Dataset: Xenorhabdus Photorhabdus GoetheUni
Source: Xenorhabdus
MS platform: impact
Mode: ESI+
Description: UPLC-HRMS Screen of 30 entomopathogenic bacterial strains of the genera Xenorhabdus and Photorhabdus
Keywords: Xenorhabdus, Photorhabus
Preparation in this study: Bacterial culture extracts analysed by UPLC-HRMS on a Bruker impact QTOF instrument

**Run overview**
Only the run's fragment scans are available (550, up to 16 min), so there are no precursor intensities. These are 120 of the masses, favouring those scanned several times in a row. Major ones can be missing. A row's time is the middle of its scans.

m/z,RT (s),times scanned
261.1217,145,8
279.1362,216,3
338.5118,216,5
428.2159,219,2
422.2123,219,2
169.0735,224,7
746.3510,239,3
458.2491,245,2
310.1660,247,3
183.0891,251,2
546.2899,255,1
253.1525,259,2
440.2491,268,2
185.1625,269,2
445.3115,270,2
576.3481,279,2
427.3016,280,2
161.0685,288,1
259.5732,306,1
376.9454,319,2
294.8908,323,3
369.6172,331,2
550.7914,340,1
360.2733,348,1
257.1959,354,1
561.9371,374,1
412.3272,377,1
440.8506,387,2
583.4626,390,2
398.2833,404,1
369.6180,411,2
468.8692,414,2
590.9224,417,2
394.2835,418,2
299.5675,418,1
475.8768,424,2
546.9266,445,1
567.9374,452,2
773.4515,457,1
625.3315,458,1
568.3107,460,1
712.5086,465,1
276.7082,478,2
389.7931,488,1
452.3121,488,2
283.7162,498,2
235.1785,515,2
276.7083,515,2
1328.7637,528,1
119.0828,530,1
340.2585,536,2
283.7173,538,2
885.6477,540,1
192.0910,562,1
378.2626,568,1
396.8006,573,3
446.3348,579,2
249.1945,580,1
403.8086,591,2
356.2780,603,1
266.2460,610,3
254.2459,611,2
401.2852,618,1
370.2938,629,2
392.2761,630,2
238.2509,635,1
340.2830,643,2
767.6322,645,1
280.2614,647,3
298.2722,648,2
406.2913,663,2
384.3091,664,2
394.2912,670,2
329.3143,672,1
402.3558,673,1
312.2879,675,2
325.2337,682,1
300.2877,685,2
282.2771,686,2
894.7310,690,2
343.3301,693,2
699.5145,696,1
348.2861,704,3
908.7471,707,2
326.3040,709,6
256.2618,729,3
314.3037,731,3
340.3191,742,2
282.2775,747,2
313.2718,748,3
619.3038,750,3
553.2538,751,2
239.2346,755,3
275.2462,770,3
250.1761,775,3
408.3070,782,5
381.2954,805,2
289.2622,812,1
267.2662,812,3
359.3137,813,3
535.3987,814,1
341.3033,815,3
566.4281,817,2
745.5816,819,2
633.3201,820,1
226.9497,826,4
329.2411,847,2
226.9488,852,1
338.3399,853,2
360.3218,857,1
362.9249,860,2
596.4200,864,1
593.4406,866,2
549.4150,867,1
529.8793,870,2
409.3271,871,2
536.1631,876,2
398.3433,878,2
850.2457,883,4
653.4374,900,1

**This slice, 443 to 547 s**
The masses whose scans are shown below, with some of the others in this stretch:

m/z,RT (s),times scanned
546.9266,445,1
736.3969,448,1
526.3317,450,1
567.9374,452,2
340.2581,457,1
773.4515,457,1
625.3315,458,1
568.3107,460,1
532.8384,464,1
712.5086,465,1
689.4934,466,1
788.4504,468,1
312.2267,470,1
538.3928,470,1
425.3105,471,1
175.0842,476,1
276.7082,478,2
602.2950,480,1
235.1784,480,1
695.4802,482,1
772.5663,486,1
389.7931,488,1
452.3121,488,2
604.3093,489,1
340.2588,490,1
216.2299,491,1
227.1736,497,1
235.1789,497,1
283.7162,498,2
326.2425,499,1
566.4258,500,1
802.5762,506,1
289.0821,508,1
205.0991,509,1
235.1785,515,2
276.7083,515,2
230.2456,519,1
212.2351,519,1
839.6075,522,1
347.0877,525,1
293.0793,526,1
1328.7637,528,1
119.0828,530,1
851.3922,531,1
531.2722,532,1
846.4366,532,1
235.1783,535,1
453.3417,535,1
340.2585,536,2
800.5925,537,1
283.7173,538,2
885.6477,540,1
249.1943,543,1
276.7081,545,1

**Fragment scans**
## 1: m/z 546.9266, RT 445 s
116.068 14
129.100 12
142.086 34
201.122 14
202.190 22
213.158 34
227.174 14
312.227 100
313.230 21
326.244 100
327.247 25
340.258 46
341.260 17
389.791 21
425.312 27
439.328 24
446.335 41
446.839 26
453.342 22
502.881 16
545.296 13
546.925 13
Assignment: Low-mass fragments fit 116.068 C5H10NO2+.

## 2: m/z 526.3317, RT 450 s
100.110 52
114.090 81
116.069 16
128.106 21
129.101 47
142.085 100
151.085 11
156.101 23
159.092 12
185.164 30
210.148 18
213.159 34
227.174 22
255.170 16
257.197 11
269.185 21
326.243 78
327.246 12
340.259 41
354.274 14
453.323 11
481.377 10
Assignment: Low-mass fragments fit 116.069 C5H10NO2+, 100.110 C6H14N+.

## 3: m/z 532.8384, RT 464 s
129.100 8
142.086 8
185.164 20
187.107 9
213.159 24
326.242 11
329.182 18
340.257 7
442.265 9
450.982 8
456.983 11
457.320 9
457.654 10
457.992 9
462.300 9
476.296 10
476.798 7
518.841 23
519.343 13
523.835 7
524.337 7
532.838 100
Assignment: Not annotated.

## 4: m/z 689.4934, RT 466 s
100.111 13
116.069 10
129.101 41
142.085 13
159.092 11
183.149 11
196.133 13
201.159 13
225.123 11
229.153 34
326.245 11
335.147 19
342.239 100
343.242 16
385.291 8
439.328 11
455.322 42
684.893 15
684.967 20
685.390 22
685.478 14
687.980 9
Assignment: Low-mass fragments fit 116.069 C5H10NO2+, 100.111 C6H14N+.

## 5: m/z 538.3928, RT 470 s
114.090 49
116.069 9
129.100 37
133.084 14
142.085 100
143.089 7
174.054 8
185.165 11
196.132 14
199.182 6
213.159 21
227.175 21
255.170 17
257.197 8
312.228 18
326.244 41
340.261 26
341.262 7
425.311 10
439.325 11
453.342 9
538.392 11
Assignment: Assigned product ions: 326.244 C17H32N3O3+, 142.085 C7H12NO2+, 114.090 C6H12NO+. Ion formula probably C28H52N5O5+.

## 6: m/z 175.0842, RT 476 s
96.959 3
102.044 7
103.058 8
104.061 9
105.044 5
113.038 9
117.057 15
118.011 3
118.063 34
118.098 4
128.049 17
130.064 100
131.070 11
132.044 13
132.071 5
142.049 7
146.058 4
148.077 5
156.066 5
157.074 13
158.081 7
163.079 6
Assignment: Assigned product ions: 130.064 C9H8N+, 118.063 C8H8N+. Likely formula C10H10N2O ([M+H]+, ion C10H11N2O+).
Candidates for C10H10N2O [M+H]+, with the chance of each: (NE)-N-[2-(1H-indol-3-yl)ethylidene]hydroxylamine, ON=CCc1c[nH]c2ccccc12 (0.12); 1,3-dihydro-5-methyl-2h-1,4-benzodiazepen-2-one, CC1=NCC(O)=Nc2ccccc21 (0.05); 3,3a,8,8a-Tetrahydropyrrolo[2,3-b]indol-2(1H)-one, O=C1CC2c3ccccc3NC2N1 (0.05); indole-3-acetamide, NC(=O)Cc1c[nH]c2ccccc12 (0.04); none of these (0.74)

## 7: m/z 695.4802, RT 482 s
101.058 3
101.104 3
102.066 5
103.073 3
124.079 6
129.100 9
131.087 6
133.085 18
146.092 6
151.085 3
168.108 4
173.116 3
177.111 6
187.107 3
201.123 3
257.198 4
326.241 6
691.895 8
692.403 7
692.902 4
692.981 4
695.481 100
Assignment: Likely formula C37H64N6O5 ([M+Na]+, ion C37H64N6NaO5+). Likely class: Carboxylic acids and derivatives. Another ion of the same compound would help confirm this.

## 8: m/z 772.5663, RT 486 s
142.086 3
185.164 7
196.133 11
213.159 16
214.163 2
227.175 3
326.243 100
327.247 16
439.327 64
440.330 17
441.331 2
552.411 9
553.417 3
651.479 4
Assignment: Peaks explained: 196.133 C11H18NO2+, 185.164 C10H21N2O+. Likely formula C42H73N7O6 ([M+H]+, ion C42H74N7O6+). Likely class: Carboxylic acids and derivatives.
Candidates for C42H73N7O6 [M+H]+, with the chance of each: Rhabdopeptide O, CNC(C(=O)NC(C(=O)N(C)C(C(=O)N(C)C(C(=O)NC(C(=O)N(C)C(C(=O)NCCc1ccccc1)C(C)C)C(C)C)C(C)C)C(C)C)C(C)C)C(C)C (0.12); CNC(C(=O)NC(C(=O)N(C)C(C(=O)N(C)C(C(=O)N(C)C(C(=O)NC(C(=O)NCCc1ccccc1)C(C)C)C(C)C)C(C)C)C(C)C)C(C)C)C(C)C (in silico) (0.06); none of these (0.82)

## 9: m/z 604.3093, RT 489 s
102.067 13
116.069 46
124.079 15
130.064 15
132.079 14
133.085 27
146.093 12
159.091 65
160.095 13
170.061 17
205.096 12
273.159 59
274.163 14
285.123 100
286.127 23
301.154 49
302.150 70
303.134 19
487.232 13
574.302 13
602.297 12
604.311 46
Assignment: Low-mass fragments fit 116.069 C5H10NO2+.

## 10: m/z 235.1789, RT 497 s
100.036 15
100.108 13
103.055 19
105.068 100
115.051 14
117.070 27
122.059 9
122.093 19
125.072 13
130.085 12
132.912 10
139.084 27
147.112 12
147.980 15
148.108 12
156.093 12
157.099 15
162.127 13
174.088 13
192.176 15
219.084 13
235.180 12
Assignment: Likely formula C14H22N2O ([M+H]+, ion C14H23N2O+). This scan alone may not settle the call.
Candidates for C14H22N2O [M+H]+, with the chance of each: 2-(4,5,6,7-tetrahydrobenzimidazol-1-yl)cycloheptan-1-ol, OC1CCCCCC1n1cnc2c1CCCC2 (0.06); CC1CCC(O)C(n2cnc3c2CCCC3)C1 (0.04); none of these (0.90)

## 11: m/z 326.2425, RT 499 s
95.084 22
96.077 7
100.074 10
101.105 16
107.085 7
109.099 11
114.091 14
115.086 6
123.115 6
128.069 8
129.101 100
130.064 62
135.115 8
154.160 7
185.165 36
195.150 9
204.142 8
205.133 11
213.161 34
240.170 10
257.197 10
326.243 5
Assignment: Low-mass fragments fit 115.086 C5H11N2O+, 107.085 C8H11+, 101.105 C5H13N2+. Formula candidates: C17H32N3O3+, score 0.35.

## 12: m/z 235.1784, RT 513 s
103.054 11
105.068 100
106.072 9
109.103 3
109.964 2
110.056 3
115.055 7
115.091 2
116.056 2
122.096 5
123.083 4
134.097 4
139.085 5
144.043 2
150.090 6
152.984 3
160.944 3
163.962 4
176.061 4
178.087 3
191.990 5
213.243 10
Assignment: Low-mass fragments fit 103.054 C8H7+. Formula candidates: C14H23N2O+, score 0.31.

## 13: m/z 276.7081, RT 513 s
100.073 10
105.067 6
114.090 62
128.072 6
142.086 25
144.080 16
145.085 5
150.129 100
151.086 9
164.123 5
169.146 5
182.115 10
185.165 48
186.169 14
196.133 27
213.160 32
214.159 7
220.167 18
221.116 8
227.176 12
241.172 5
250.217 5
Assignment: Unassigned.

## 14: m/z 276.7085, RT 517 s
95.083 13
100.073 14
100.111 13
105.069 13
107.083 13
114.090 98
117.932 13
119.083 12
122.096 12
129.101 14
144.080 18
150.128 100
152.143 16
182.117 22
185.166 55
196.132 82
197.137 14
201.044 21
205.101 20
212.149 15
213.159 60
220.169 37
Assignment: Unknown.

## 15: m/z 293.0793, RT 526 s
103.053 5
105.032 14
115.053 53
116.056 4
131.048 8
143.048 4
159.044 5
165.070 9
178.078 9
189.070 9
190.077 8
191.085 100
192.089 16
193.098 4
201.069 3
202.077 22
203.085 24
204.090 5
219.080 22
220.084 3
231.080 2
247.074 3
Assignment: Assigned ions: 219.080 C16H11O+, 203.085 C16H11+, 191.085 C15H11+, 165.070 C13H9+, 115.053 C9H7+, 105.032 C7H5O+. Likely formula C18H12O4 ([M+H]+, ion C18H13O4+).
Candidates for C18H12O4 [M+H]+, with the chance of each: O=C1OC(=O)C2C1C1OC2(c2ccccc2)c2ccccc21 (0.17); Ralfuranone I, O=C(O)C1=C(c2ccccc2)C(=Cc2ccccc2)C(=O)O1 (0.14); 3,6-diphenylcyclohexane-1,2,4,5-tetrone, O=C1C(=O)C(c2ccccc2)C(=O)C(=O)C1c1ccccc1 (0.04); none of these (0.65)

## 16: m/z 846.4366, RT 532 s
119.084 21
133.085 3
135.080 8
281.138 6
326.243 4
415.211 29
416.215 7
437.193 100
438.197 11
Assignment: Ion formula probably C48H64NO12+. Another ion of the same compound would help confirm this.

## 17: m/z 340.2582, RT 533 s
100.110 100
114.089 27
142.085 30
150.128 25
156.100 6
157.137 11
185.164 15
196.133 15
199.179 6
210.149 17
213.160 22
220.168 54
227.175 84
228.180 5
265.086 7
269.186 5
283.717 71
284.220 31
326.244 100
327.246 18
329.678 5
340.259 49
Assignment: Low-mass fragments fit 100.110 C6H14N+. Formula candidates: C18H34N3O3+, score 0.23.

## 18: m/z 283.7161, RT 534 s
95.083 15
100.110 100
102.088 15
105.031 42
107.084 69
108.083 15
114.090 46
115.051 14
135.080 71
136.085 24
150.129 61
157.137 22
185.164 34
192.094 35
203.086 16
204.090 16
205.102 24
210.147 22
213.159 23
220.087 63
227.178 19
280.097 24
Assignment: Unknown.

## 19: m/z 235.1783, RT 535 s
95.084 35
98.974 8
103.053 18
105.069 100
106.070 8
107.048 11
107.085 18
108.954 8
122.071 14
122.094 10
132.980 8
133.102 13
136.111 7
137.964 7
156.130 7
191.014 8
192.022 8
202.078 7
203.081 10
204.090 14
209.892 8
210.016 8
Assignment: Low-mass fragments fit 107.085 C8H11+. Formula candidates: C14H23N2O+, score 0.19.

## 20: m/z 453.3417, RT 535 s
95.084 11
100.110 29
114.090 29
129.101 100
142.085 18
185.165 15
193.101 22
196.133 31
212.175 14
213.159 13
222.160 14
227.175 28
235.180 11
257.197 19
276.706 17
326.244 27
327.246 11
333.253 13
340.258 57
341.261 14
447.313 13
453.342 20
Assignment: Ion formula probably C24H45N4O4+. This spectrum alone may not be enough to confirm it.
Candidates for C24H44N4O4 [M+H]+, with the chance of each: O=C1CCCCC(=O)NCCCCCCNC(=O)CCCCC(=O)NCCCCCCN1 (0.20); none of these (0.80)

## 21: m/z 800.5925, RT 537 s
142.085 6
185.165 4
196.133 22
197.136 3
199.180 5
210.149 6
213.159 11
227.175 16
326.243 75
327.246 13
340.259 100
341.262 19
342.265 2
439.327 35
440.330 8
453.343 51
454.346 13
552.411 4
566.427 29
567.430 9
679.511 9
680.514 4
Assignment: Fragment formulas: 210.149 C12H20NO2+, 199.180 C11H23N2O+, 196.133 C11H18NO2+, 185.165 C10H21N2O+, 142.085 C7H12NO2+. Likely formula C44H77N7O6 ([M+H]+, ion C44H78N7O6+).
Candidates for C44H77N7O6 [M+H]+, with the chance of each: Rhabdopeptide 5, CNC(CC(C)C)C(=O)N(C)C(C(=O)NC(C(=O)N(C)C(C(=O)N(C)C(C(=O)N(C)C(C(=O)NCCc1ccccc1)C(C)C)C(C)C)C(C)C)C(C)C)C(C)C (0.15); CNC(CC(C)C)C(=O)NC(C(=O)N(C)C(C(=O)N(C)C(C(=O)N(C)C(C(=O)N(C)C(C(=O)NCCc1ccccc1)C(C)C)C(C)C)C(C)C)C(C)C)C(C)C (0.05); CC(C)C(NC(=O)C(C(C)C)N(C)C)C(=O)N(C)C(C(=O)N(C)C(C(=O)N(C)C(C(=O)N(C)C(C(=O)NCCc1ccccc1)C(C)C)C(C)C)C(C)C)C(C)C (in silico) (0.05); none of these (0.75)

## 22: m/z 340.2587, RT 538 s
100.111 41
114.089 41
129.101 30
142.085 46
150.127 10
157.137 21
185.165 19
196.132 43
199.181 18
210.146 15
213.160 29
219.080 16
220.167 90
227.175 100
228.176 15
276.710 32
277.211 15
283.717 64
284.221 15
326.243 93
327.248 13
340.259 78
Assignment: Low-mass fragments fit 150.127 C10H16N+, 100.111 C6H14N+. Formula candidates: C18H34N3O3+, score 0.22.

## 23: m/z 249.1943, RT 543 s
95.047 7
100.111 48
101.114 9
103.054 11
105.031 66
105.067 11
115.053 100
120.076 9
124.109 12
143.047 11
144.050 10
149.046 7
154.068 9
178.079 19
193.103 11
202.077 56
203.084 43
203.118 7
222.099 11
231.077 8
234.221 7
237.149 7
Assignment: Ion formula probably C15H25N2O+. This scan alone may not settle the call.

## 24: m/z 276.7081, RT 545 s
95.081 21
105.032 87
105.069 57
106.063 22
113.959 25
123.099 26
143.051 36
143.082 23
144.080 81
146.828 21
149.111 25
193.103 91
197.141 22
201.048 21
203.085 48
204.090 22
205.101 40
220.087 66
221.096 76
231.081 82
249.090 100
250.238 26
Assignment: No confident match or formula.

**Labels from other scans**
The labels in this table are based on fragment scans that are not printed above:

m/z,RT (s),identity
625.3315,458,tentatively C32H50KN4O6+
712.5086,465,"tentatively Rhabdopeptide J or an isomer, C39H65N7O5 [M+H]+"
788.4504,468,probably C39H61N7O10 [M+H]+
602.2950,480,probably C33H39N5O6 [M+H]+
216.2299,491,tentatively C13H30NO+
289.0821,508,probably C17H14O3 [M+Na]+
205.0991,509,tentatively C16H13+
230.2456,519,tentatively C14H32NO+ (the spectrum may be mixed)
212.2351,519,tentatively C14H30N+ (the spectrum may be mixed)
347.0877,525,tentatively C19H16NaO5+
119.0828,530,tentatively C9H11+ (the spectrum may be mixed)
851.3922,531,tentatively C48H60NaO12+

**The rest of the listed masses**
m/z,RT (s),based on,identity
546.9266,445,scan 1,unknown
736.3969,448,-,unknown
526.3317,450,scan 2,unknown
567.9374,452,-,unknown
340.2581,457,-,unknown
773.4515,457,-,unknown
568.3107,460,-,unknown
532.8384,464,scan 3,unknown
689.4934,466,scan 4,unknown
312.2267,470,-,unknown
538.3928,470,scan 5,tentatively C28H52N5O5+
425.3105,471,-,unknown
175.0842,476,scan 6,probably C10H10N2O [M+H]+
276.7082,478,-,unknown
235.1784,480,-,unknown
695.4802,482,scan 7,probably C37H64N6O5 [M+Na]+
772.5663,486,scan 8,probably C42H73N7O6 [M+H]+
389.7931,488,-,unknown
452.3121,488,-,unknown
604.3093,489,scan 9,unknown
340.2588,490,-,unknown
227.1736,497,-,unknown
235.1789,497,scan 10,probably C14H22N2O [M+H]+
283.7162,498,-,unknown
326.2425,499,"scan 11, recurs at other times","unknown (perhaps background, or a peak's tail)"
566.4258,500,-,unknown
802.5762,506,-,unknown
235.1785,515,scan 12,unknown
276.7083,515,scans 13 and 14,unknown
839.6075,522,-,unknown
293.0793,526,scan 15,probably C18H12O4 [M+H]+
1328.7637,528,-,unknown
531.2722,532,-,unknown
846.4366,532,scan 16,tentatively C48H64NO12+
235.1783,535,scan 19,unknown
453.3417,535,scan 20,tentatively C24H45N4O4+
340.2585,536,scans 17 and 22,unknown
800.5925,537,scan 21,probably C44H77N7O6 [M+H]+
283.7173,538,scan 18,unknown
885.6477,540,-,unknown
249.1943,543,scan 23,tentatively C15H25N2O+
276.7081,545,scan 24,unknown